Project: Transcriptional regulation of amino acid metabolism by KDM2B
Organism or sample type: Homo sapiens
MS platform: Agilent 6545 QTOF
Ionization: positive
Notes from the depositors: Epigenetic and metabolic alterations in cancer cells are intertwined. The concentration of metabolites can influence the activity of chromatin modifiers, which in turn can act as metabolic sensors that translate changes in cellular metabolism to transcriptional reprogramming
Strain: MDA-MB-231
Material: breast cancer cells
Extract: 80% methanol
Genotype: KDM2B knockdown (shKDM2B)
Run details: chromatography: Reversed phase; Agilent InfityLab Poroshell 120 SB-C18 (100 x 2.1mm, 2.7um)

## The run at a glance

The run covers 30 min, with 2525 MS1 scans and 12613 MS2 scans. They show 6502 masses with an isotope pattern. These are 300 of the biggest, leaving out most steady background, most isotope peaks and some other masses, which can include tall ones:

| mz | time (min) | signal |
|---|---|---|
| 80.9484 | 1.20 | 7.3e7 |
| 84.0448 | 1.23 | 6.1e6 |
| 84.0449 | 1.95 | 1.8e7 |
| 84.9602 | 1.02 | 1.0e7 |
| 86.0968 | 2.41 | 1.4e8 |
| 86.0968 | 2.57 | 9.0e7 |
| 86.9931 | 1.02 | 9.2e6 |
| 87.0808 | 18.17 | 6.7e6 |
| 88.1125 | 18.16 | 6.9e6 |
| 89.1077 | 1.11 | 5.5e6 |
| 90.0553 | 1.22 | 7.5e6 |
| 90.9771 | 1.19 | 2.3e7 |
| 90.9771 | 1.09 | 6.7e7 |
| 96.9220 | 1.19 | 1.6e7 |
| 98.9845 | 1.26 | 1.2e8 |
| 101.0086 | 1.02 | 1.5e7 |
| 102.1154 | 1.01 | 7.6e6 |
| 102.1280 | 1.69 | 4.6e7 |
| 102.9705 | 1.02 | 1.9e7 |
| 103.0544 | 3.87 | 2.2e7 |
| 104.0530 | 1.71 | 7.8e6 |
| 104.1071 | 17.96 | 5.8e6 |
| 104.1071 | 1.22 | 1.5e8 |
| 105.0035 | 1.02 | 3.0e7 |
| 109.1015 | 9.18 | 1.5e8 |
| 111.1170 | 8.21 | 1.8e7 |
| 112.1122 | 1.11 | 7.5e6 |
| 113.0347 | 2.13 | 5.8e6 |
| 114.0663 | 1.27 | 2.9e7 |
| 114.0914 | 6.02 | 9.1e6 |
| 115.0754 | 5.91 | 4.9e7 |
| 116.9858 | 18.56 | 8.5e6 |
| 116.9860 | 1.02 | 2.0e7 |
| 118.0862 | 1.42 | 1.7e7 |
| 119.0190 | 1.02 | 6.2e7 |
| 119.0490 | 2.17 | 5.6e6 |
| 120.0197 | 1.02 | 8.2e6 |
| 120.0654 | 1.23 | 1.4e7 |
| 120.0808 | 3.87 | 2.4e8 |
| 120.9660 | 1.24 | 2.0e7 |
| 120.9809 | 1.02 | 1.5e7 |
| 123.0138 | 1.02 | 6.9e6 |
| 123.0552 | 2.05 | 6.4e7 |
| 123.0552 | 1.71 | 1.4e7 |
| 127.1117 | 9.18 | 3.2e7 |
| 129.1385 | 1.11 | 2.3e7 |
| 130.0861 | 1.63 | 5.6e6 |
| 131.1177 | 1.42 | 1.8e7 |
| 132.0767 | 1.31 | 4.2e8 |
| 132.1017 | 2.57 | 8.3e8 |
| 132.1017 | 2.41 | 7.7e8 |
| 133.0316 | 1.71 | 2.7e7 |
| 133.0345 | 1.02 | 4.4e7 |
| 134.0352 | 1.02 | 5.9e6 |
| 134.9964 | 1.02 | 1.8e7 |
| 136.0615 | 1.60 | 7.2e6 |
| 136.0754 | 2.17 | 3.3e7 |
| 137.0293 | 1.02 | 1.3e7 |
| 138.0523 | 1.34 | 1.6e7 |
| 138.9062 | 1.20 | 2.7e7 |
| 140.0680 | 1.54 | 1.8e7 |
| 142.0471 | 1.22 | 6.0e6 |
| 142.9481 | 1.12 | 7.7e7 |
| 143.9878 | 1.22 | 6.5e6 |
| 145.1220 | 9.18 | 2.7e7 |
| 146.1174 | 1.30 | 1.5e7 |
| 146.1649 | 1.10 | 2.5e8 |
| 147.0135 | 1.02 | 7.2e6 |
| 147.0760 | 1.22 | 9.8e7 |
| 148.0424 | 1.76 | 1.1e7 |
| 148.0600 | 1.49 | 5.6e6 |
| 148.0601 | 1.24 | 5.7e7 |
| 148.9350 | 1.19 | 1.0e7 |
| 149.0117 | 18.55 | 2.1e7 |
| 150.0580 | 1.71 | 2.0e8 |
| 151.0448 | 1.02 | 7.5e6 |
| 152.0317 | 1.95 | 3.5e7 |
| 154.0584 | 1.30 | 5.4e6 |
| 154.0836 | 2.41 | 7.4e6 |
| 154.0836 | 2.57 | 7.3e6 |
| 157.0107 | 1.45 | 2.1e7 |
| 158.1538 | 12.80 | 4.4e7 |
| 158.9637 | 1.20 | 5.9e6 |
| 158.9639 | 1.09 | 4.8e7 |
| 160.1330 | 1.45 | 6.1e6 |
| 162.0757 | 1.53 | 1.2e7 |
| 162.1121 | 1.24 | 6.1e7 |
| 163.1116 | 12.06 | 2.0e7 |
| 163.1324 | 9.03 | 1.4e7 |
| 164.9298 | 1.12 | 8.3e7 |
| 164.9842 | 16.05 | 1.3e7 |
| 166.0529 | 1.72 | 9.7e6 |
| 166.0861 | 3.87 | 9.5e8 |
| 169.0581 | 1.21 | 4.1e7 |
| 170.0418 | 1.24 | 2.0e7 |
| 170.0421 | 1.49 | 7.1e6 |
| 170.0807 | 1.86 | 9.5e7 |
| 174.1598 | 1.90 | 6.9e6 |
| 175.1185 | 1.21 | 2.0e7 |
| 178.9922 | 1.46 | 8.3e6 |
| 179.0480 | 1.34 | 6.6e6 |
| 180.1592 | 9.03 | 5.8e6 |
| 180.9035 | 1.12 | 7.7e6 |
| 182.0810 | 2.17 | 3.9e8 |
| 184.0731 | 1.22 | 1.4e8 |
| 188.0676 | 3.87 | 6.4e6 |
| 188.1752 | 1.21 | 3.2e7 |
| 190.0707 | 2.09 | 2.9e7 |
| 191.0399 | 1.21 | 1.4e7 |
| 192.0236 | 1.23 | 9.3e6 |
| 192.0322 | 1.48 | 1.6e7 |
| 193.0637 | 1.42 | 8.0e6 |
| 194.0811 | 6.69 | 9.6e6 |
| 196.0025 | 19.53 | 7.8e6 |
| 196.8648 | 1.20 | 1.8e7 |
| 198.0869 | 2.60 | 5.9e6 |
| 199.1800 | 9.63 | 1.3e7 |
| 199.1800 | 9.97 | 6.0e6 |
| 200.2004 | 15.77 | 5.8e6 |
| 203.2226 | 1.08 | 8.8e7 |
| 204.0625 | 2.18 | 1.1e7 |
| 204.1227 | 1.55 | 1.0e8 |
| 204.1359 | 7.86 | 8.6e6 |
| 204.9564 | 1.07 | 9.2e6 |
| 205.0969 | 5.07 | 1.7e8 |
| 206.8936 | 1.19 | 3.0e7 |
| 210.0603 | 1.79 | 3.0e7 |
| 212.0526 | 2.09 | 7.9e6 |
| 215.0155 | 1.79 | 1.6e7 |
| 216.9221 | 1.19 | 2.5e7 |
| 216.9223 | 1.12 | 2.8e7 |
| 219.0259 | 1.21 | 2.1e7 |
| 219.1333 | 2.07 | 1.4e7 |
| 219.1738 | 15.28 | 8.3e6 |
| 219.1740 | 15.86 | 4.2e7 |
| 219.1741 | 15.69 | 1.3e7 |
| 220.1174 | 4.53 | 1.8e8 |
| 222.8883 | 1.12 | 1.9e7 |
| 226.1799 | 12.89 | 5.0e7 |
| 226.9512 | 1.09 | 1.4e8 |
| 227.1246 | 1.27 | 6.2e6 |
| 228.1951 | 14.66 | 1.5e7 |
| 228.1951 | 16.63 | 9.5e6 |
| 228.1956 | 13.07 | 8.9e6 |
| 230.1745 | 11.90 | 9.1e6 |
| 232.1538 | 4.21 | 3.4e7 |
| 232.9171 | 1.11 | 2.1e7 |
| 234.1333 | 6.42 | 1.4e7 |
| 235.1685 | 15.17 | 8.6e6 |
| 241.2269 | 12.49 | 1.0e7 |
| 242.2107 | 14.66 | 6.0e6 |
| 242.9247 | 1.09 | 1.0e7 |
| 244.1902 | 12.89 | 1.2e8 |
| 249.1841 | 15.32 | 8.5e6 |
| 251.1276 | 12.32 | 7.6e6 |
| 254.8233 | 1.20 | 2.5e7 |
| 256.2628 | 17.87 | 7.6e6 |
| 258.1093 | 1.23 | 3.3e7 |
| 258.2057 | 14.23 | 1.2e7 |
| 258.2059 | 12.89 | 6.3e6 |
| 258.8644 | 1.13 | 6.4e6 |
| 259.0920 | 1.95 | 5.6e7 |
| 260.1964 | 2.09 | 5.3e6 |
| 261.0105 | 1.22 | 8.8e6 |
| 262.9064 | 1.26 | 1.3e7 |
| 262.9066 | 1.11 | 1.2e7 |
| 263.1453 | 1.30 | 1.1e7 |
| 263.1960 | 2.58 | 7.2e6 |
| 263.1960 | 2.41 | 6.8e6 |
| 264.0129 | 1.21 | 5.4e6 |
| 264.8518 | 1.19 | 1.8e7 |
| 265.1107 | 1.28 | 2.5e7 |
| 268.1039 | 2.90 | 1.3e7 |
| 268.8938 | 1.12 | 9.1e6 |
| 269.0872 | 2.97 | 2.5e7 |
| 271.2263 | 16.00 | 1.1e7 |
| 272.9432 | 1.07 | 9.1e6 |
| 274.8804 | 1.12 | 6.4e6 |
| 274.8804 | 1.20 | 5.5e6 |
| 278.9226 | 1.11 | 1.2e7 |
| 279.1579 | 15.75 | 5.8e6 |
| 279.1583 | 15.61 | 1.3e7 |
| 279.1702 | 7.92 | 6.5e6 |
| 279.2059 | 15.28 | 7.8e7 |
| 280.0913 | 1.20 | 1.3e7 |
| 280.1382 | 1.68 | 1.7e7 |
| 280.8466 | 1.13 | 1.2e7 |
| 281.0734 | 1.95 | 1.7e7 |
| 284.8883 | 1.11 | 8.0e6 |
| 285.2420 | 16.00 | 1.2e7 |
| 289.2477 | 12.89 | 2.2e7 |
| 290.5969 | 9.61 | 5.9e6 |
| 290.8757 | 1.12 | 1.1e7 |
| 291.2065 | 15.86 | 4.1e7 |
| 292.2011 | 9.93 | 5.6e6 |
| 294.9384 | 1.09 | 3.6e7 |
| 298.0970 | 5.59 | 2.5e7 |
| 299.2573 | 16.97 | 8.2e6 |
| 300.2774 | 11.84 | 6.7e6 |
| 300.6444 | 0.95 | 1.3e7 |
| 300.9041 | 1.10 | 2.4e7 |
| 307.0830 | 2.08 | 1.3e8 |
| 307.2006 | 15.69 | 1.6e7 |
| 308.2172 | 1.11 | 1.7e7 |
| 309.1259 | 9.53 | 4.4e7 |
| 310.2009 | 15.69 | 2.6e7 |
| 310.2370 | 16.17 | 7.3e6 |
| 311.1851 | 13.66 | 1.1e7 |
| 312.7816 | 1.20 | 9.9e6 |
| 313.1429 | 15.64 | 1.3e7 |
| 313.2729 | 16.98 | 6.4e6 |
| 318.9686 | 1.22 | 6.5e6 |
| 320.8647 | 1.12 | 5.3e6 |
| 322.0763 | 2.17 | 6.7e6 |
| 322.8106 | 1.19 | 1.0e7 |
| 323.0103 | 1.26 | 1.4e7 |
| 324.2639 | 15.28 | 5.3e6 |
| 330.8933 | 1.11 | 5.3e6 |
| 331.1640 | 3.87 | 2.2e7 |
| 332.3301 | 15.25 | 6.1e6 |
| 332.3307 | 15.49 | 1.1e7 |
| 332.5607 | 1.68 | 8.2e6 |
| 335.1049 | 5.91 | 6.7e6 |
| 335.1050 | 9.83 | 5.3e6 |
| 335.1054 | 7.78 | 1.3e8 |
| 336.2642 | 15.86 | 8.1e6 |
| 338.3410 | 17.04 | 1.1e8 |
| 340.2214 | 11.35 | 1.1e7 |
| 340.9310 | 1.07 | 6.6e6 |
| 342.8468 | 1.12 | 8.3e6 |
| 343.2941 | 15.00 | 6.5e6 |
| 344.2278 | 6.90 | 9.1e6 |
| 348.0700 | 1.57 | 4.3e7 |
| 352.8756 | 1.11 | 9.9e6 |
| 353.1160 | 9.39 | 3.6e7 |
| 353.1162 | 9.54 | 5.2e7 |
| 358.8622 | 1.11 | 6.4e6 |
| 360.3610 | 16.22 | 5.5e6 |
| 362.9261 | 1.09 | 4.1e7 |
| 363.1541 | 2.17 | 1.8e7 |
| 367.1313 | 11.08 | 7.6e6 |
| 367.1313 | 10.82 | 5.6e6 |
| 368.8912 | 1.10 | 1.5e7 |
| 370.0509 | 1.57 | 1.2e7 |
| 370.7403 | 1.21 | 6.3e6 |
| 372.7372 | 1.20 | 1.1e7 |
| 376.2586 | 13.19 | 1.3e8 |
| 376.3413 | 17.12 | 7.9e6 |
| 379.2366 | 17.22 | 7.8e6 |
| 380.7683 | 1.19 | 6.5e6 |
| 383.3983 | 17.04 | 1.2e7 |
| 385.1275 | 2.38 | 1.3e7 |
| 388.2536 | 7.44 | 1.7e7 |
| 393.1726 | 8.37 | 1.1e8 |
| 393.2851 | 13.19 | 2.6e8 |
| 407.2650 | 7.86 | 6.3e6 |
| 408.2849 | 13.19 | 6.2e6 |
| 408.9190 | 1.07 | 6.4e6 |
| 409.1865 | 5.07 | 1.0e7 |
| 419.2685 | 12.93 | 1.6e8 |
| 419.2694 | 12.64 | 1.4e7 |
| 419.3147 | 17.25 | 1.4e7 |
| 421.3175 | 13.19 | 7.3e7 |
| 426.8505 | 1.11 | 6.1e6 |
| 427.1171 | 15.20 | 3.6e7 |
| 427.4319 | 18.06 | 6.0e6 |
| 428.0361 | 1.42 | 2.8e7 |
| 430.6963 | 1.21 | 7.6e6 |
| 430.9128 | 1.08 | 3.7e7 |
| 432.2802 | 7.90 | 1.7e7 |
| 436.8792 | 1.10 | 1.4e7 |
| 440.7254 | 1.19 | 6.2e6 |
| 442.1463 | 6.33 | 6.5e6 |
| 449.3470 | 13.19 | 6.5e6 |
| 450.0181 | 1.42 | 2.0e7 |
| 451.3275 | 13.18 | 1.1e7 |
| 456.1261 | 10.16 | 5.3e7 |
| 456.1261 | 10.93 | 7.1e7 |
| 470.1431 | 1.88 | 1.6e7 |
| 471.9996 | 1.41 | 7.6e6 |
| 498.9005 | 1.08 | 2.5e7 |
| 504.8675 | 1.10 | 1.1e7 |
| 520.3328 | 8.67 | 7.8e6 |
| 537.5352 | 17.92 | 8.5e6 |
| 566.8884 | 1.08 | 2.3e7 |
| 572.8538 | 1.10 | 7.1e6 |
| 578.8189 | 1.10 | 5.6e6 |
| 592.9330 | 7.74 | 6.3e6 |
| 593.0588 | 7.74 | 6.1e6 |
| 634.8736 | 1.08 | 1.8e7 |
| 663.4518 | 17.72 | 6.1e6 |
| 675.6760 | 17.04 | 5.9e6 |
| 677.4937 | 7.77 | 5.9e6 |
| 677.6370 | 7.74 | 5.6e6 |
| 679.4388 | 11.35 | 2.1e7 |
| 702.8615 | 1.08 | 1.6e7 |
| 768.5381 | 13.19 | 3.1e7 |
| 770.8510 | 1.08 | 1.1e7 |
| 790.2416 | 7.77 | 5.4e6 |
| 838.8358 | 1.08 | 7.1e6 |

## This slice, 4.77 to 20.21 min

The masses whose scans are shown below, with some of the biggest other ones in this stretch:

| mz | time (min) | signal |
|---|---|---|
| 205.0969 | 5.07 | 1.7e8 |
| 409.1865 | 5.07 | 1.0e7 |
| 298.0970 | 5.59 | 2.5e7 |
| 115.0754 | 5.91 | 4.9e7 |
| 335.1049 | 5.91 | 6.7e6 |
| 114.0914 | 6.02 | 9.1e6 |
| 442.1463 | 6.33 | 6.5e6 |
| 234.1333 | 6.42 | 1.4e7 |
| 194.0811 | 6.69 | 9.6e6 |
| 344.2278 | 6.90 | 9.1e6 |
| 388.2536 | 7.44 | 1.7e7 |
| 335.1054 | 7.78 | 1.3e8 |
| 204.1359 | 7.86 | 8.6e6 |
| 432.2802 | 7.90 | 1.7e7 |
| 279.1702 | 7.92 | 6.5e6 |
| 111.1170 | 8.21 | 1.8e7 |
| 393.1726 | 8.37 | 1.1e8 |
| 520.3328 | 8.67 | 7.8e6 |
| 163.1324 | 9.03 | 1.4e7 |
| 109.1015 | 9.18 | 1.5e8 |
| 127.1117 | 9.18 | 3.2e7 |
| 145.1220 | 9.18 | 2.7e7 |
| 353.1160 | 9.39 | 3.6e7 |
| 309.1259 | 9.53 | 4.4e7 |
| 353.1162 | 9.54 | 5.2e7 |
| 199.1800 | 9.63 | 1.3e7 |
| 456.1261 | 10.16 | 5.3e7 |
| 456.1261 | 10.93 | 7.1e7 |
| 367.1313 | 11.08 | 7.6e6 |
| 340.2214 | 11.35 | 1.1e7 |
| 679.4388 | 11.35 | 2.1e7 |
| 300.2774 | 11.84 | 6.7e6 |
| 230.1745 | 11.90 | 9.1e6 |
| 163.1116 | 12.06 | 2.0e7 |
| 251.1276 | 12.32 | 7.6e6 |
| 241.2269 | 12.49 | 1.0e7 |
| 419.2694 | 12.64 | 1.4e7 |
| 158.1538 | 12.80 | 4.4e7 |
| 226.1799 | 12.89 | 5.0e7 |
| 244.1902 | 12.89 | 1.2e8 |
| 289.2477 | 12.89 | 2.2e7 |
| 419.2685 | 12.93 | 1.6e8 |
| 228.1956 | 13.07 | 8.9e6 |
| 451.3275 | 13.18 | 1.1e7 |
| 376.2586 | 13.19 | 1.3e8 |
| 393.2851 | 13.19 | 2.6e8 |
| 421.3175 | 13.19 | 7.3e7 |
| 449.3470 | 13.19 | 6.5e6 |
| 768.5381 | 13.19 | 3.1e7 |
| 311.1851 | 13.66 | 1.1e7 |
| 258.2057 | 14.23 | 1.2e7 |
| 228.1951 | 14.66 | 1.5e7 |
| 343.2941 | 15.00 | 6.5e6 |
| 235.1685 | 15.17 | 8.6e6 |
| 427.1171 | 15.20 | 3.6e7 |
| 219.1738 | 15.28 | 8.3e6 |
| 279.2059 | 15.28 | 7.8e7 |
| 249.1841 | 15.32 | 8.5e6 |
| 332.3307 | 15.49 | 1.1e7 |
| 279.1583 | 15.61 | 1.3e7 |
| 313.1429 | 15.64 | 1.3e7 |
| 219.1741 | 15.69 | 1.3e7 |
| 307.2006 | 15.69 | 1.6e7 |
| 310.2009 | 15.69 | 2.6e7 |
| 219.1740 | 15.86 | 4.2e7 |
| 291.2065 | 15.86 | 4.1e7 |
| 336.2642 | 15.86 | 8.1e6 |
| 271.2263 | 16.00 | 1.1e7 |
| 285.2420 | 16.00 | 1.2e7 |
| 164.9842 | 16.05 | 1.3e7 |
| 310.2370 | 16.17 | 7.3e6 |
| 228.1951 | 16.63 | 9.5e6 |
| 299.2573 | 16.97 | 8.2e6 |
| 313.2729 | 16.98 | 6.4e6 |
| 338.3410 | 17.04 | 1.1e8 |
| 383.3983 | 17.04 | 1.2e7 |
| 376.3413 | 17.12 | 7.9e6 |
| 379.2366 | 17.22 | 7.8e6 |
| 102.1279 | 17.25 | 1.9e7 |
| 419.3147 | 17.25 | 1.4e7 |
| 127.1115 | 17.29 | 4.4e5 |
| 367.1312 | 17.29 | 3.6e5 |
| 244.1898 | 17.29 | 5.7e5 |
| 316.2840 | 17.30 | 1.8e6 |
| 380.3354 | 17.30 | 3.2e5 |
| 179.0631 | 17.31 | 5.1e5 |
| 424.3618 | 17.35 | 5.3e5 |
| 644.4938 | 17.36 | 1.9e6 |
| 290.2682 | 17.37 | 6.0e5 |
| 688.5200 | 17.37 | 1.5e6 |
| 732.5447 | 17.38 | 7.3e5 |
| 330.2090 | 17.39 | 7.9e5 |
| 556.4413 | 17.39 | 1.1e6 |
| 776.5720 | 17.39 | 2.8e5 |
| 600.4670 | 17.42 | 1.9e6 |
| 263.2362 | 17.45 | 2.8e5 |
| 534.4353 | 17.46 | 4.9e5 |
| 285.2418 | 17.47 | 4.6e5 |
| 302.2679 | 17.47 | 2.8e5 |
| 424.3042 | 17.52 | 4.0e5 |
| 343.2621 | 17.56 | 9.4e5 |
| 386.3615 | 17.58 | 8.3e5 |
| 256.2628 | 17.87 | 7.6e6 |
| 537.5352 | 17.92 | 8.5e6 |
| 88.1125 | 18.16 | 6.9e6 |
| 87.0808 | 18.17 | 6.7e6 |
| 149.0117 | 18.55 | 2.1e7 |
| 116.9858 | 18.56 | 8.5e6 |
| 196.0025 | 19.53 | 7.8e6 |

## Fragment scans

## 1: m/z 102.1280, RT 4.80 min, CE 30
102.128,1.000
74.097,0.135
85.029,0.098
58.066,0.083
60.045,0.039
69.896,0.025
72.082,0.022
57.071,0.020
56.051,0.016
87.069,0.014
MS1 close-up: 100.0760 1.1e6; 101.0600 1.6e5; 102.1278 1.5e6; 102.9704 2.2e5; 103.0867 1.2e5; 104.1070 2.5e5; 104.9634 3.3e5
C6H16N+; most likely C6H15N as [M+H]+. No structure assigned. Confidence 0.98. Class: Organonitrogen compounds.
Structure candidates for C6H15N [M+H]+, most likely first:
- Triethylamine, CCN(CC)CC, p=52%
- hexylamine, CCCCCCN, p=5%
- other, p=43%

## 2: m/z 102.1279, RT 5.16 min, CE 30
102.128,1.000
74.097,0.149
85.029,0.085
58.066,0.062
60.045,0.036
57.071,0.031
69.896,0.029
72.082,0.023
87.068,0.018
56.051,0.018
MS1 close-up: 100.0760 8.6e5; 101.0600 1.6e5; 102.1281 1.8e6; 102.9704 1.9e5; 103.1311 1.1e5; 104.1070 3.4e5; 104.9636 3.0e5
C6H16N+; most likely C6H15N as [M+H]+. No structure assigned. Confidence 0.97. Class: Organonitrogen compounds.
Structure candidates for C6H15N [M+H]+, most likely first:
- Triethylamine, CCN(CC)CC, p=52%
- hexylamine, CCCCCCN, p=5%
- other, p=43%

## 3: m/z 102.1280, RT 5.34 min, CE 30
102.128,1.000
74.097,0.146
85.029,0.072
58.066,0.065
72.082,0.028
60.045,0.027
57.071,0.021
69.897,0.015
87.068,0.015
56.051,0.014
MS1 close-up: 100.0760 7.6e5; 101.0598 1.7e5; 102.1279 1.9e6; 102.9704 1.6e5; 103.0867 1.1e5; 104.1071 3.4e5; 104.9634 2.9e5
C6H16N+; most likely C6H15N as [M+H]+. No structure assigned. Confidence 0.96. Class: Organonitrogen compounds.
Structure candidates for C6H15N [M+H]+, most likely first:
- Triethylamine, CCN(CC)CC, p=51%
- hexylamine, CCCCCCN, p=5%
- other, p=44%

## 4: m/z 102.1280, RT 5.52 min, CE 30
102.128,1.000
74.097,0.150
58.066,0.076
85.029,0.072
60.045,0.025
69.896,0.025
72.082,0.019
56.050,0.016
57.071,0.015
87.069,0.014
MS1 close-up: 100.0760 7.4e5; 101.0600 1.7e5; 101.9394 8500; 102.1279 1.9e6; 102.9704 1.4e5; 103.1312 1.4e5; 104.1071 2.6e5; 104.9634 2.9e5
C6H16N+; most likely C6H15N as [M+H]+. No structure assigned. Confidence 0.97. Class: Organonitrogen compounds.
Structure candidates for C6H15N [M+H]+, most likely first:
- Triethylamine, CCN(CC)CC, p=52%
- hexylamine, CCCCCCN, p=5%
- other, p=43%

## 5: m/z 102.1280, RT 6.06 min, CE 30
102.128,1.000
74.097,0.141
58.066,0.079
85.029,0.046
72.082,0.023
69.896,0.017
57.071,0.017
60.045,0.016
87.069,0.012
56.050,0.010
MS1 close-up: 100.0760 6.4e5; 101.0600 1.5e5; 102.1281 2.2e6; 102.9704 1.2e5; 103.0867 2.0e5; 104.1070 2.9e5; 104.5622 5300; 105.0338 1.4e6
C6H16N+; most likely C6H15N as [M+H]+. No structure assigned. Confidence 0.96. Class: Organonitrogen compounds.
Structure candidates for C6H15N [M+H]+, most likely first:
- Triethylamine, CCN(CC)CC, p=51%
- hexylamine, CCCCCCN, p=5%
- other, p=44%

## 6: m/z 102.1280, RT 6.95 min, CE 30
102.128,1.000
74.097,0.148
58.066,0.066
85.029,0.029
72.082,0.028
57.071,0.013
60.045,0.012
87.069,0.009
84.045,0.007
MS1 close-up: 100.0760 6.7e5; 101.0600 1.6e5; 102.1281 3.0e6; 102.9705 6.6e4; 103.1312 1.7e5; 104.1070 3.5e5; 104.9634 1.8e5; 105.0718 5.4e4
[M+H]+ of C6H15N, probably Triethylamine, CCN(CC)CC. Confidence 0.75. Class: Organonitrogen compounds.
Structure candidates for C6H15N [M+H]+, most likely first:
- Triethylamine, CCN(CC)CC, p=75%
- other, p=25%

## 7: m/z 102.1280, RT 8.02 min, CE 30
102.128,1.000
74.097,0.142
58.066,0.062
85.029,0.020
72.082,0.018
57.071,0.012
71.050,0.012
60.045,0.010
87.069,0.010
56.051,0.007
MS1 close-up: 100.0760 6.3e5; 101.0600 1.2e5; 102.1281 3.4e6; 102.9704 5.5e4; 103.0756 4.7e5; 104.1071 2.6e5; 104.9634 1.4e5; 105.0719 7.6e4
[M+H]+ of C6H15N, probably Triethylamine, CCN(CC)CC. Confidence 0.76. Class: Organonitrogen compounds.
Structure candidates for C6H15N [M+H]+, most likely first:
- Triethylamine, CCN(CC)CC, p=76%
- other, p=24%

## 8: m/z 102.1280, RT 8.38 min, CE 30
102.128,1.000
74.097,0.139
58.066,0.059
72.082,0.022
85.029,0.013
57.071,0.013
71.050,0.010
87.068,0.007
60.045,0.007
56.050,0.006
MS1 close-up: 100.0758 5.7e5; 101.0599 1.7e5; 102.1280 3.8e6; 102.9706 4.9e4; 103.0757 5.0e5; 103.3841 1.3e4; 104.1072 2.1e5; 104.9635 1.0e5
Losses from the precursor: C2H4 to 74.097. By mass alone: 74.097 C4H12N+.

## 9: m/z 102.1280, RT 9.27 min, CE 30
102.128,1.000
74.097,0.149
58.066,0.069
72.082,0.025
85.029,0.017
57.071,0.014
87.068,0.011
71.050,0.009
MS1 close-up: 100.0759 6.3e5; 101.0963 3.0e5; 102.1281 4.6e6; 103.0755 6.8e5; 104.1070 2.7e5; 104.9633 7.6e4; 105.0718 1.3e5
Losses from the precursor: C2H4 to 74.097. By mass alone: 74.097 C4H12N+.

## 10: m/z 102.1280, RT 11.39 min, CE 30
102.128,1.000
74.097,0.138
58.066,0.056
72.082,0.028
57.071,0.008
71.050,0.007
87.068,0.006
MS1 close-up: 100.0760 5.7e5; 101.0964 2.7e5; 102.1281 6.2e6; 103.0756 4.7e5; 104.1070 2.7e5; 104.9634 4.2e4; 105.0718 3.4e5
[M+H]+ of C6H15N, probably Triethylamine, CCN(CC)CC. Confidence 0.77. Class: Organonitrogen compounds.
Structure candidates for C6H15N [M+H]+, most likely first:
- Triethylamine, CCN(CC)CC, p=77%
- other, p=23%

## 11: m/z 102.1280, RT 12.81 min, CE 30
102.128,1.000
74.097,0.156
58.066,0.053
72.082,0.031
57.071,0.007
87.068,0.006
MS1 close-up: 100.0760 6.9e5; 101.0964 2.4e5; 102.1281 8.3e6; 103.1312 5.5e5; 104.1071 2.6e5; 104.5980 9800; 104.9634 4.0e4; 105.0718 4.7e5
[M+H]+ of C6H15N, probably Triethylamine, CCN(CC)CC. Confidence 0.78. Class: Organonitrogen compounds.
Structure candidates for C6H15N [M+H]+, most likely first:
- Triethylamine, CCN(CC)CC, p=78%
- other, p=22%

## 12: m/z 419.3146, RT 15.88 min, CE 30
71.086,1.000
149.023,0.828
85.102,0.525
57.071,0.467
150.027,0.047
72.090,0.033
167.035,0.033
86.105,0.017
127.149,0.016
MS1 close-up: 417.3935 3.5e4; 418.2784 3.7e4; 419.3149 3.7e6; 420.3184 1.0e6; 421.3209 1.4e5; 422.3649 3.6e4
By mass alone: 85.102 C6H13+, 71.086 C5H11+.

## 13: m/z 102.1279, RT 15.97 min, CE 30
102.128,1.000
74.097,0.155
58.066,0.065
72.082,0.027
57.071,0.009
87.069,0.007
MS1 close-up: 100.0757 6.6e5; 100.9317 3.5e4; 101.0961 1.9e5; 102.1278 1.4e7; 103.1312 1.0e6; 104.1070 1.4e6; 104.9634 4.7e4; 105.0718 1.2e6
[M+H]+ of C6H15N, probably Triethylamine, CCN(CC)CC. Confidence 0.78. Class: Organonitrogen compounds.
Structure candidates for C6H15N [M+H]+, most likely first:
- Triethylamine, CCN(CC)CC, p=78%
- other, p=22%

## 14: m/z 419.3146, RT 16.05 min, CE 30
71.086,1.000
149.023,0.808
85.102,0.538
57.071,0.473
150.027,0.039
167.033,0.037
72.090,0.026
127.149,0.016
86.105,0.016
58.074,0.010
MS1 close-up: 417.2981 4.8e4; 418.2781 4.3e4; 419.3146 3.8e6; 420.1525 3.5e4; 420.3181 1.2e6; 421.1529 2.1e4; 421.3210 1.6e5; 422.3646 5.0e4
By mass alone: 85.102 C6H13+, 71.086 C5H11+.

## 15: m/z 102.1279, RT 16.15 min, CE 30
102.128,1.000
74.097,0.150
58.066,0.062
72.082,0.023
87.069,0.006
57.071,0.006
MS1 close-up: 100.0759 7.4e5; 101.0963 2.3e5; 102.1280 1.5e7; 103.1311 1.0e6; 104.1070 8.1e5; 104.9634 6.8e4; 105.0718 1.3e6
[M+H]+ of C6H15N, probably Triethylamine, CCN(CC)CC. Confidence 0.78. Class: Organonitrogen compounds.
Structure candidates for C6H15N [M+H]+, most likely first:
- Triethylamine, CCN(CC)CC, p=78%
- other, p=22%

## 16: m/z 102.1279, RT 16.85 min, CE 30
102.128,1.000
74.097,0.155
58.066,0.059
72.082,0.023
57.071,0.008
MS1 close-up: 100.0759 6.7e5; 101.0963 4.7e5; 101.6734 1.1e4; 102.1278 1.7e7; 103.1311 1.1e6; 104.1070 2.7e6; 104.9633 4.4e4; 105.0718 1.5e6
[M+H]+ of C6H15N, probably Triethylamine, CCN(CC)CC. Confidence 0.78. Class: Organonitrogen compounds.
Structure candidates for C6H15N [M+H]+, most likely first:
- Triethylamine, CCN(CC)CC, p=78%
- other, p=22%

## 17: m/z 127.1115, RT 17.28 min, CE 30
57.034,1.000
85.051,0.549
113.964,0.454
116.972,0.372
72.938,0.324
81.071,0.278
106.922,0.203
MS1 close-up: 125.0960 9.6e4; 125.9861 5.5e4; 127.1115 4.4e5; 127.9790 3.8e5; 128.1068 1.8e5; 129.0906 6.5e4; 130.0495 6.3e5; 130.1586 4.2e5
C8H15O+; most likely C8H14O as [M+H]+. No structure assigned.

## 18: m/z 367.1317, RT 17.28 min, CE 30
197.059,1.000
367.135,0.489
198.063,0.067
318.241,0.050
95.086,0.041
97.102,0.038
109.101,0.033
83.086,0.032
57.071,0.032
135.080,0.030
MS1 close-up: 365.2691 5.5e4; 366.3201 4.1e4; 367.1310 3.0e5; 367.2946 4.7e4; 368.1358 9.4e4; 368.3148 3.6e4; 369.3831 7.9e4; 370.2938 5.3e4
Ion formula probably C25H19O3+. Confidence 0.69. Class: Benzene and substituted derivatives.
Structure candidates for C25H18O3 [M+H]+, most likely first:
- bis(4-phenoxyphenyl)methanone, O=C(c1ccc(Oc2ccccc2)cc1)c1ccc(Oc2ccccc2)cc1, p=28%
- bis[4-(4-hydroxyphenyl)phenyl]methanone, O=C(c1ccc(-c2ccc(O)cc2)cc1)c1ccc(-c2ccc(O)cc2)cc1, p=15%
- bis(4-hydroxy-3-phenylphenyl)methanone, O=C(c1ccc(O)c(-c2ccccc2)c1)c1ccc(O)c(-c2ccccc2)c1, p=7%
- bis(4-hydroxy-2-phenylphenyl)methanone, O=C(c1ccc(O)cc1-c1ccccc1)c1ccc(O)cc1-c1ccccc1, p=5%
- other, p=45%

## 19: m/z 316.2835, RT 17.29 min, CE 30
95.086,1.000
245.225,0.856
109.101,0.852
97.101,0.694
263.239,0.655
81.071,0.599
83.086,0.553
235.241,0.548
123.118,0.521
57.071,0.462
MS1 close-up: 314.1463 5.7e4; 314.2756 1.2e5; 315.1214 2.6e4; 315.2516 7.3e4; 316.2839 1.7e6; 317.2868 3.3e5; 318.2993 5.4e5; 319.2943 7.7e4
C18H38NO3+; most likely C18H34O3 as [M+NH4]+. No structure assigned. Confidence 0.77.

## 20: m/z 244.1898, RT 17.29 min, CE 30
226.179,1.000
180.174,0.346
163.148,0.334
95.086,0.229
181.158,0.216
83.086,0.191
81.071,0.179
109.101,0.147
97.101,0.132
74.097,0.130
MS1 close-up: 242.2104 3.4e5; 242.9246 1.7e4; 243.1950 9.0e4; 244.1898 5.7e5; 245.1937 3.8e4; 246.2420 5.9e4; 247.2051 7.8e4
C13H26NO3+; most likely C13H25NO3 as [M+H]+. No structure assigned. Confidence 0.95. Class: Fatty Acyls.
Structure candidates for C13H25NO3 [M+H]+, most likely first:
- 13-amino-13-oxotridecanoic acid, NC(=O)CCCCCCCCCCCC(=O)O (in silico), p=21%
- other, p=79%

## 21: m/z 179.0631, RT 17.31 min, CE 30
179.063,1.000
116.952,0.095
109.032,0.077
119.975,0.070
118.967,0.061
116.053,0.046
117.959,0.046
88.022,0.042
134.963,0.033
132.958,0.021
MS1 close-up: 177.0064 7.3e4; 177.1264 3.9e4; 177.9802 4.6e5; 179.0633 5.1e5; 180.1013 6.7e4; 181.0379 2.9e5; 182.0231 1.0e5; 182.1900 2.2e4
No confident match or formula.

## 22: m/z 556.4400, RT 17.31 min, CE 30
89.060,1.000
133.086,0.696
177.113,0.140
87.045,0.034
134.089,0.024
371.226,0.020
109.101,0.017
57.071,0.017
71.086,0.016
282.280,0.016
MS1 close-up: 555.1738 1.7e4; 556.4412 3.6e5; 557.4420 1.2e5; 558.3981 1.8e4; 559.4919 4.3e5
[M+NH4]+ of C28H58O9; probably Octaethylene glycol monododecyl ether, CCCCCCCCCCCCOCCOCCOCCOCCOCCOCCOCCOCCO or a near isomer. Confidence 0.71. Class: Organooxygen compounds.

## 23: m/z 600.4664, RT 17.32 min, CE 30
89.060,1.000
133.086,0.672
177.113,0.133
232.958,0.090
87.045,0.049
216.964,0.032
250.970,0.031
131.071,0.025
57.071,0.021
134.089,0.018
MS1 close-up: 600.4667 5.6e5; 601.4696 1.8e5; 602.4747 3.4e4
[M+NH4]+ of C30H62O10; probably Polidocanol, CCCCCCCCCCCCOCCOCCOCCOCCOCCOCCOCCOCCOCCO or a near isomer. Confidence 0.87. Class: Organooxygen compounds.

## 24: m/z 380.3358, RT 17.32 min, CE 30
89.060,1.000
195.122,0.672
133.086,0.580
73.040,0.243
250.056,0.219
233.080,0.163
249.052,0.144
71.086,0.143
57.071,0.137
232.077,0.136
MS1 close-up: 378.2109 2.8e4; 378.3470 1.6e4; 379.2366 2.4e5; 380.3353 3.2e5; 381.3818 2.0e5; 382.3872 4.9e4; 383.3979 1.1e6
[M+NH4]+ of C20H42O5; probably 3,6,9,12-Tetraoxatetracosan-1-ol, CCCCCCCCCCCCOCCOCCOCCOCCO or a near isomer. Confidence 0.75. Class: Organooxygen compounds.
Structure candidates for C20H42O5 [M+NH4]+, most likely first:
- 3,6,9,12-Tetraoxatetracosan-1-ol, CCCCCCCCCCCCOCCOCCOCCOCCO, p=44%
- other, p=56%

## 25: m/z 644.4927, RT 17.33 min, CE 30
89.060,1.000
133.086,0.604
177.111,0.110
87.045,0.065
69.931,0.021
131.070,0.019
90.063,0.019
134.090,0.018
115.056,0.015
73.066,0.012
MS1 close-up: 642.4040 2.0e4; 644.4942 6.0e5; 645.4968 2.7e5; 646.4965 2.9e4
C32H70NO11+; most likely C32H66O11 as [M+NH4]+. No structure assigned. Confidence 0.88. Class: Organooxygen compounds.
Structure candidates for C32H66O11 [M+NH4]+, most likely first:
- CCCCCCCCCCCCOCCOCCOCCOCCOCCOCCOCCOCCOCCOCCO, p=37%
- CC(C)CC(C)CC(CC(C)C)OCCOCCOCCOCCOCCOCCOCCOCCOCCOCCO, p=6%
- CCCCCCCCCCC(C)OCCOCCOCCOCCOCCOCCOCCOCCOCCOCCO (in silico), p=4%
- other, p=53%

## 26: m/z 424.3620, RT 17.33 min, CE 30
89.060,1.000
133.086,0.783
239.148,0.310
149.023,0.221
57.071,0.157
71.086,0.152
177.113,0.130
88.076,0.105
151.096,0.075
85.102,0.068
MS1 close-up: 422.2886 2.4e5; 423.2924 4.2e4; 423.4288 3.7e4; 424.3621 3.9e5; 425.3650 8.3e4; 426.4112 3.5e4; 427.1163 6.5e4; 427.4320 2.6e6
[M+NH4]+ of C22H46O6; probably Laureth-5, CCCCCCCCCCCCOCCOCCOCCOCCOCCO or a near isomer. Confidence 0.78. Class: Organooxygen compounds.
Structure candidates for C22H46O6 [M+NH4]+, most likely first:
- Laureth-5, CCCCCCCCCCCCOCCOCCOCCOCCOCCO, p=24%
- CCCCCCCCCCC(C)OCCOCCOCCOCCOCCO, p=16%
- CCCCCCCCCC(CC)OCCOCCOCCOCCOCCO, p=5%
- CCCCCCCC(CCCC)OCCOCCOCCOCCOCCO, p=4%
- other, p=51%

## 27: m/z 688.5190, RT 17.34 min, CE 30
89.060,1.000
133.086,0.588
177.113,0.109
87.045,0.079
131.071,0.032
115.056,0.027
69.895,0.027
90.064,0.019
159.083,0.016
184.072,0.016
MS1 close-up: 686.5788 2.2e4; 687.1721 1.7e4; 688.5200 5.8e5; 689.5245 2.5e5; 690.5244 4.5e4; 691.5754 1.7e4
C34H74NO12+; most likely C34H70O12 as [M+NH4]+. No structure assigned. Confidence 0.87. Class: Organooxygen compounds.
Structure candidates for C34H70O12 [M+NH4]+, most likely first:
- CCCCCCCCCCCCOCCOCCOCCOCCOCCOCCOCCOCCOCCOCCOCCO, p=36%
- CCCCCCCCCCC(C)OCCOCCOCCOCCOCCOCCOCCOCCOCCOCCOCCO (in silico), p=4%
- other, p=60%

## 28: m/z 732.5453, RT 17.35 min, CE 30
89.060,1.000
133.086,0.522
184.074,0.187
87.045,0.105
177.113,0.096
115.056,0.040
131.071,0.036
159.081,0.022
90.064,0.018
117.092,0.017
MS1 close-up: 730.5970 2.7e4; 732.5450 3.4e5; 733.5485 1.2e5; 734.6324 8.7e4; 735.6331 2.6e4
Tentatively CCCCCCCCCCCCOCCOCCOCCOCCOCCOCCOCCOCCOCCOCCOCCOCCO or a related isomer (C36H74O13, [M+NH4]+). Confidence 0.59. Class: Organooxygen compounds.

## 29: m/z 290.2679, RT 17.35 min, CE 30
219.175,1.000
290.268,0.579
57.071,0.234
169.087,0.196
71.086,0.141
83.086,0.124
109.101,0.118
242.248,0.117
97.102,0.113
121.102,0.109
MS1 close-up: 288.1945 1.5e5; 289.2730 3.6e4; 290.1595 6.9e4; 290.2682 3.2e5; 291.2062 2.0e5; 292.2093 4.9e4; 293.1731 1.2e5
Ion formula probably C16H36NO3+. Another ion of the same compound would help confirm this.

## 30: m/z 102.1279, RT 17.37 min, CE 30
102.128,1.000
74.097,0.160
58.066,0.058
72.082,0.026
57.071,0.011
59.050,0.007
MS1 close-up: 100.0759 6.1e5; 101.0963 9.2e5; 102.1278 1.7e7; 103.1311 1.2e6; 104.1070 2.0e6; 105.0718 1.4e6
[M+H]+ of C6H15N, probably Triethylamine, CCN(CC)CC. Confidence 0.77. Class: Organonitrogen compounds.
Structure candidates for C6H15N [M+H]+, most likely first:
- Triethylamine, CCN(CC)CC, p=77%
- other, p=23%

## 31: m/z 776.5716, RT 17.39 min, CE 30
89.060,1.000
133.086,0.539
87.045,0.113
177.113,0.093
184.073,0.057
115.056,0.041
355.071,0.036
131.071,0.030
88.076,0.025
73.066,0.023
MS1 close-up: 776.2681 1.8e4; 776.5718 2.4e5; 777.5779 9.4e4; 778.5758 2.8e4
Ion formula probably C38H82NO14+. Confidence 0.50. Class: Organooxygen compounds.
Structure candidates for C38H78O14 [M+NH4]+, most likely first:
- CCCCCCCCCCCCOCCOCCOCCOCCOCCOCCOCCOCCOCCOCCOCCOCCOCCO, p=42%
- other, p=58%

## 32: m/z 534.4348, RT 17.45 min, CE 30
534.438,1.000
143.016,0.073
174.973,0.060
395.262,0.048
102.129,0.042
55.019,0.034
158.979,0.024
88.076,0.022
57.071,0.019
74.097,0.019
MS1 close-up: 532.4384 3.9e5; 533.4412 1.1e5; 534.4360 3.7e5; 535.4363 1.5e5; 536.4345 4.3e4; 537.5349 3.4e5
By mass alone: 102.129 C6H16N+, 88.076 C4H10NO+, 74.097 C4H12N+.

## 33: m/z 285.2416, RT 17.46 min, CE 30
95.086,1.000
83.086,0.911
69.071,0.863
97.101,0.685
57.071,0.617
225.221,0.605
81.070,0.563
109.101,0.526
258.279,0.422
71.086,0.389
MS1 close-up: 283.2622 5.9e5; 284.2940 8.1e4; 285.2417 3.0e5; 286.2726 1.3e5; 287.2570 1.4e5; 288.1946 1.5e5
The ion is C17H33O3+. Confidence 1.00. Class: Fatty Acyls.

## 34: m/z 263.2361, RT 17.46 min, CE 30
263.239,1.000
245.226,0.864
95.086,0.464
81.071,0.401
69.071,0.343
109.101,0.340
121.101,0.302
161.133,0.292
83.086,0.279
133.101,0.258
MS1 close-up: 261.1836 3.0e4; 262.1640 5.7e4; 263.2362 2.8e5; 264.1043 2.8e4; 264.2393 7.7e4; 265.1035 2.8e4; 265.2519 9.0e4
The ion is C18H31O+. Confidence 1.00. Class: Fatty Acyls.

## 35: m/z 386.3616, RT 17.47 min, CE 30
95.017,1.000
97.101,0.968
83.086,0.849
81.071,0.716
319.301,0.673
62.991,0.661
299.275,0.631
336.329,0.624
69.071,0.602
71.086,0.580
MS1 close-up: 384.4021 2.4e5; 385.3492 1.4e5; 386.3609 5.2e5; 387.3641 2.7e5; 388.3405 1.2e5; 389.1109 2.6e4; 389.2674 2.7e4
Ion formula probably C23H48NO3+. Confidence 0.78.

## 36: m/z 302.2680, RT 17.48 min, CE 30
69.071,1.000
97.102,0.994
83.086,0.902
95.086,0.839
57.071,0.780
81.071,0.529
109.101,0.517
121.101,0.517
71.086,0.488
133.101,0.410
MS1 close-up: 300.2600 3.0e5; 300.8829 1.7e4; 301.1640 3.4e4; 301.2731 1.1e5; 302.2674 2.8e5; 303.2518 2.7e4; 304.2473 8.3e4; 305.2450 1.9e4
C17H36NO3+; most likely C17H32O3 as [M+NH4]+. No structure assigned. Confidence 0.77.

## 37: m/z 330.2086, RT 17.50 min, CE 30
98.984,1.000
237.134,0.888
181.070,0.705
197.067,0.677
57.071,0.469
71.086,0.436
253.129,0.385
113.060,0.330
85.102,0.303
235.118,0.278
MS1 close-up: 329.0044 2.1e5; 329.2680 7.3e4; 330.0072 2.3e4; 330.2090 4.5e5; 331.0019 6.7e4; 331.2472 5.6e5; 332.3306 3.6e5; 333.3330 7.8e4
By mass alone: 113.060 C6H9O2+, 85.102 C6H13+, 71.086 C5H11+.

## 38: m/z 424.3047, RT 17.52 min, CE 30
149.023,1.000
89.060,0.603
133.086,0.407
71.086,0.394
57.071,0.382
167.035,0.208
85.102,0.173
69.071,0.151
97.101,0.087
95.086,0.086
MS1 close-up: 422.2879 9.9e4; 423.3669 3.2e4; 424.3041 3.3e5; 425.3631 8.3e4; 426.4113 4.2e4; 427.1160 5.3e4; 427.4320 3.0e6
Ion formula probably C24H42NO5+. The call may need more than this one scan. Confidence 0.54.

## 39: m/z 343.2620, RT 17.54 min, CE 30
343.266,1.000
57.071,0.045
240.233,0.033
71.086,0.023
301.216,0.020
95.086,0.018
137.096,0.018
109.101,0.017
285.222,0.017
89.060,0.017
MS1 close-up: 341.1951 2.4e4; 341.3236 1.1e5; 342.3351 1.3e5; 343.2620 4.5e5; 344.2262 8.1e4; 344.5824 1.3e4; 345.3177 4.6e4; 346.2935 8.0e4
Ion formula probably C23H35O2+. Confidence 0.56.

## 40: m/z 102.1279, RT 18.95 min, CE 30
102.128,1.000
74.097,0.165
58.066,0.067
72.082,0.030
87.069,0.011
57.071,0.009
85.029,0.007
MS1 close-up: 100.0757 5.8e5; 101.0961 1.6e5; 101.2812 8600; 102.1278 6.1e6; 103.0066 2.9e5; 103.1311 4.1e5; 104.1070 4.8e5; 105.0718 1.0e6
[M+H]+ of C6H15N, probably Triethylamine, CCN(CC)CC. Confidence 0.77. Class: Organonitrogen compounds.
Structure candidates for C6H15N [M+H]+, most likely first:
- Triethylamine, CCN(CC)CC, p=77%
- other, p=23%

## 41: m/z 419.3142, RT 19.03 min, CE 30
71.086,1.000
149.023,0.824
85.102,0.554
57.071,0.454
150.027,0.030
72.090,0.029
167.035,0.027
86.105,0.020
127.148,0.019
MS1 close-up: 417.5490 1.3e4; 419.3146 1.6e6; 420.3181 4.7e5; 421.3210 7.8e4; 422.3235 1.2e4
By mass alone: 85.102 C6H13+, 71.086 C5H11+.

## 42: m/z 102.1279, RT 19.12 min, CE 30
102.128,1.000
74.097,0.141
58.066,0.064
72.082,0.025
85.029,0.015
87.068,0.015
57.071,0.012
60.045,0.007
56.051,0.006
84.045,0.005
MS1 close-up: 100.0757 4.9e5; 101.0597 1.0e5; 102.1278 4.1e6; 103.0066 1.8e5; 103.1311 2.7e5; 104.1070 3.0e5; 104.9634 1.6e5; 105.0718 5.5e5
[M+H]+ of C6H15N, probably Triethylamine, CCN(CC)CC. Confidence 0.76. Class: Organonitrogen compounds.
Structure candidates for C6H15N [M+H]+, most likely first:
- Triethylamine, CCN(CC)CC, p=76%
- other, p=24%

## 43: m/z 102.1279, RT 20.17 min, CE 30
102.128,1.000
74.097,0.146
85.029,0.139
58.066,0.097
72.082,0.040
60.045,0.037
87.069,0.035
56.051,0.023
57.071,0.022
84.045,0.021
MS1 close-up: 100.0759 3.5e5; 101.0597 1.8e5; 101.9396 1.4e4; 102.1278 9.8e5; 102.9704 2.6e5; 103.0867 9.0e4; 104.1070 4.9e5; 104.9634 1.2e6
C6H16N+; most likely C6H15N as [M+H]+. No structure assigned. Confidence 0.98. Class: Organonitrogen compounds.
Structure candidates for C6H15N [M+H]+, most likely first:
- Triethylamine, CCN(CC)CC, p=41%
- hexylamine, CCCCCCN, p=5%
- other, p=54%

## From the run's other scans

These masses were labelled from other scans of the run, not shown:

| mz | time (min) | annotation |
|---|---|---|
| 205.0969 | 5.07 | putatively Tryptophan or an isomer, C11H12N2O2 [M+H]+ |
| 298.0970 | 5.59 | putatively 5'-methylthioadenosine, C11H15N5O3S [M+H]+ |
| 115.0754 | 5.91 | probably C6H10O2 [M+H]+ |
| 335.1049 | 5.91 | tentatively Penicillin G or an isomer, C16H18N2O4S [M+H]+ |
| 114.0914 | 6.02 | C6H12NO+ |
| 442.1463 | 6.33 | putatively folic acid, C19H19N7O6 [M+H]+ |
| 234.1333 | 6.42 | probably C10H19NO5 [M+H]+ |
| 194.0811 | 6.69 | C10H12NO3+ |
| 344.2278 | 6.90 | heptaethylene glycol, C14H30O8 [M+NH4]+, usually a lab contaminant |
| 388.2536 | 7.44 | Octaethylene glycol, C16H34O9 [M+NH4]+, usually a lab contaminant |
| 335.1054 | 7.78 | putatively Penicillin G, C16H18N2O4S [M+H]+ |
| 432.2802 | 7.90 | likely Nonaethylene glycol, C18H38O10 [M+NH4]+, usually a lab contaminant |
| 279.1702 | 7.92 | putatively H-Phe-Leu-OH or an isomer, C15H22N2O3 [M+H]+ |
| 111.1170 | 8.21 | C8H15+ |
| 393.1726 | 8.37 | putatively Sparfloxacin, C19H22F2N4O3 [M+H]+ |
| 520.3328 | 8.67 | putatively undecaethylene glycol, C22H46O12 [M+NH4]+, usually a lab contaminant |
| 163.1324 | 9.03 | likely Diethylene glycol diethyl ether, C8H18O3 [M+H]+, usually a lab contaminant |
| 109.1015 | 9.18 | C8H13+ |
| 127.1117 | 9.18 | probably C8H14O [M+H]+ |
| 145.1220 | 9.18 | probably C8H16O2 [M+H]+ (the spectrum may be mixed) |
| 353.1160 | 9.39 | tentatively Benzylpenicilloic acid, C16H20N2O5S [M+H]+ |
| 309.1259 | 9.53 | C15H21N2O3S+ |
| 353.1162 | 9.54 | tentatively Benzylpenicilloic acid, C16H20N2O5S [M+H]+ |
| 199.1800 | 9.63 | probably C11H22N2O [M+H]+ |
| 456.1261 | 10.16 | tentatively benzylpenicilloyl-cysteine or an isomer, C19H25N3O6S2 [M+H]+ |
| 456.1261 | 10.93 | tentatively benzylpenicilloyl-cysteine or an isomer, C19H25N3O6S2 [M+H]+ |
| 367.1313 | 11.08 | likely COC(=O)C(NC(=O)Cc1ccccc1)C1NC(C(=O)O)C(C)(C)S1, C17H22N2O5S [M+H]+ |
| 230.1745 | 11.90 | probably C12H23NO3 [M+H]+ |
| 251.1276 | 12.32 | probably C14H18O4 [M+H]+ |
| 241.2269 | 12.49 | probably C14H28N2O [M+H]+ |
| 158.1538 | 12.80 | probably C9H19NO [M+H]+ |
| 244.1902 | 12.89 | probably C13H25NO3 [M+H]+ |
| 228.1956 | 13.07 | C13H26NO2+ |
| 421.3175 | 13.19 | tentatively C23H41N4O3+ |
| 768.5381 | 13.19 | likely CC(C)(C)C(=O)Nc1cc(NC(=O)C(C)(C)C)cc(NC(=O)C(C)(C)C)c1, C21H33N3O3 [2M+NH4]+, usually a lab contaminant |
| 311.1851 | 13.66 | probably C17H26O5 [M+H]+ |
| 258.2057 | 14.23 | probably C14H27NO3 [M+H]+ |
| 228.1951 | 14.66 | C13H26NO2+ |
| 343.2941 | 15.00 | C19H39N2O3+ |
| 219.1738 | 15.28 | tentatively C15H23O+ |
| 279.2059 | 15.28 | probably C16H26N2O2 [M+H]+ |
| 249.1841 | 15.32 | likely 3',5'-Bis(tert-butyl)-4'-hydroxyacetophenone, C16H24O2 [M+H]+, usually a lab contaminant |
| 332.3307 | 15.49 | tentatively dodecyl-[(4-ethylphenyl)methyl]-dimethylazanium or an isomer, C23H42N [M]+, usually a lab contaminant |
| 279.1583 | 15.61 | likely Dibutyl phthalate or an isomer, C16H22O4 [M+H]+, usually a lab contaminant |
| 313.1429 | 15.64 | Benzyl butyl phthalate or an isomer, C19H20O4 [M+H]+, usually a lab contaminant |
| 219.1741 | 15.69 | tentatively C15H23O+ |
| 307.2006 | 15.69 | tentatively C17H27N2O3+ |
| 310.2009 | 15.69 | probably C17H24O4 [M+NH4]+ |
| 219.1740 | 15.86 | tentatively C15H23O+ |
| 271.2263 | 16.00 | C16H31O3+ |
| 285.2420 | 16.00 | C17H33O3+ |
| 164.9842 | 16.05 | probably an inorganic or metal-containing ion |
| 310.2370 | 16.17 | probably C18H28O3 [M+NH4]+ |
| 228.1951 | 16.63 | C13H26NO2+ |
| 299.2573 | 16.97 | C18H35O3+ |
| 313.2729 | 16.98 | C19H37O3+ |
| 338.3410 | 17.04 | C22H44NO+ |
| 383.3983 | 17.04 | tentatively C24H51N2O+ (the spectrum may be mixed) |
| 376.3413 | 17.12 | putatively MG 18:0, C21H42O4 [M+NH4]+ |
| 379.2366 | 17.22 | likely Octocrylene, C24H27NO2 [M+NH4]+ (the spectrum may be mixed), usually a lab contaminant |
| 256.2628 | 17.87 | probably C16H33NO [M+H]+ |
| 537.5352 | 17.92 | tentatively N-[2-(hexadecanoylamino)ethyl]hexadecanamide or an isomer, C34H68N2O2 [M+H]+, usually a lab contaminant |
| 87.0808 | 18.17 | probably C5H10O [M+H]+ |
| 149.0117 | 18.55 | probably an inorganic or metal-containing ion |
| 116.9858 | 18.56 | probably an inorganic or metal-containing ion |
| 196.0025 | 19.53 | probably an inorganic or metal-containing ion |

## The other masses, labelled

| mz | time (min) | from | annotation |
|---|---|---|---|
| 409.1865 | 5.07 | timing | probably [2M+H]+ of the molecule that gives 205.0969 (putatively Tryptophan or an isomer) |
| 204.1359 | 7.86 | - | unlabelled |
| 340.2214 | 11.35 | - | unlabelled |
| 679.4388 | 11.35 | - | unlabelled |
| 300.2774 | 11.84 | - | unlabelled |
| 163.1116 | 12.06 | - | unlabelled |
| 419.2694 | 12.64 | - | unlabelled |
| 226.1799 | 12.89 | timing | probably [M+H-H2O]+ of the molecule that gives 244.1902 (C13H25NO3) |
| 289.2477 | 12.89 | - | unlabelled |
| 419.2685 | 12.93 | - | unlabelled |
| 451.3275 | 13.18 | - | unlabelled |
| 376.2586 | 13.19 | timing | probably [M+H]+ of the molecule that gives 768.5381 (C21H33N3O3), usually a lab contaminant |
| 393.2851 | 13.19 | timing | probably [M+NH4]+ of the molecule that gives 768.5381 (C21H33N3O3), usually a lab contaminant |
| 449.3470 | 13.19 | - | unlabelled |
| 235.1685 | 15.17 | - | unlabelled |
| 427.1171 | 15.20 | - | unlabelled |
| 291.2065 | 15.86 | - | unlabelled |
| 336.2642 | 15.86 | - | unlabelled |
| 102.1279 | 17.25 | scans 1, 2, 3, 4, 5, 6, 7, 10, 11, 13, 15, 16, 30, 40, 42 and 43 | likely Triethylamine, C6H15N [M+H]+, usually a lab contaminant |
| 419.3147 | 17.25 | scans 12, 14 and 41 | unlabelled |
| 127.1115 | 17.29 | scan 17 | probably C8H14O [M+H]+ |
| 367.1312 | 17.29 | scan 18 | tentatively C25H19O3+ |
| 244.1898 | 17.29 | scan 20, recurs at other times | probably C13H25NO3 [M+H]+ (perhaps background, or a peak's tail) |
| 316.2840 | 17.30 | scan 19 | probably C18H34O3 [M+NH4]+ |
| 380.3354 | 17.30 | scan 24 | likely 3,6,9,12-Tetraoxatetracosan-1-ol or an isomer, C20H42O5 [M+NH4]+, usually a lab contaminant |
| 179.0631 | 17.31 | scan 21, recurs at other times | unlabelled (perhaps background, or a peak's tail) |
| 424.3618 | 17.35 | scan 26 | likely Laureth-5 or an isomer, C22H46O6 [M+NH4]+, usually a lab contaminant |
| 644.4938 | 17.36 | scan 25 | probably C32H66O11 [M+NH4]+ |
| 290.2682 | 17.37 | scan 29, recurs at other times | tentatively C16H36NO3+ (perhaps background, or a peak's tail) |
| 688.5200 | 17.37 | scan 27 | probably C34H70O12 [M+NH4]+ |
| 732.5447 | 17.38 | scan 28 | tentatively CCCCCCCCCCCCOCCOCCOCCOCCOCCOCCOCCOCCOCCOCCOCCOCCO or an isomer, C36H74O13 [M+NH4]+, usually a lab contaminant |
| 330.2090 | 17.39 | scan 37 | unlabelled |
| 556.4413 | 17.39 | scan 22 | likely Octaethylene glycol monododecyl ether or an isomer, C28H58O9 [M+NH4]+, usually a lab contaminant |
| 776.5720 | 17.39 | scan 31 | tentatively C38H82NO14+ |
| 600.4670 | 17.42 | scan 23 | likely Polidocanol or an isomer, C30H62O10 [M+NH4]+, usually a lab contaminant |
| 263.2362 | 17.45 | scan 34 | C18H31O+ |
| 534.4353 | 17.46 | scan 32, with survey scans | probably an isotope peak of 532.4387 |
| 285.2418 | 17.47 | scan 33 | C17H33O3+ |
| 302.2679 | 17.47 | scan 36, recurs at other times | probably C17H32O3 [M+NH4]+ (perhaps background, or a peak's tail) |
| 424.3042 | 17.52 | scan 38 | tentatively C24H42NO5+ |
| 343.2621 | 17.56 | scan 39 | tentatively C23H35O2+ |
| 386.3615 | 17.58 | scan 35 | tentatively C23H48NO3+ |
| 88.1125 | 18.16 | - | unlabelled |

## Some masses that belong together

- At 5.07 min, 2 masses probably come from one molecule, putatively Tryptophan or an isomer (C11H12N2O2): 205.0969 [M+H]+ and 409.1865 [2M+H]+.
- At 12.89 min, 2 masses probably come from one molecule, C13H25NO3: 244.1902 [M+H]+ and 226.1799 [M+H-H2O]+.
- At 13.19 min, 3 masses probably come from one molecule, likely CC(C)(C)C(=O)Nc1cc(NC(=O)C(C)(C)C)cc(NC(=O)C(C)(C)C)c1 (C21H33N3O3), usually a lab contaminant: 768.5381 [2M+NH4]+, 376.2586 [M+H]+ and 393.2851 [M+NH4]+.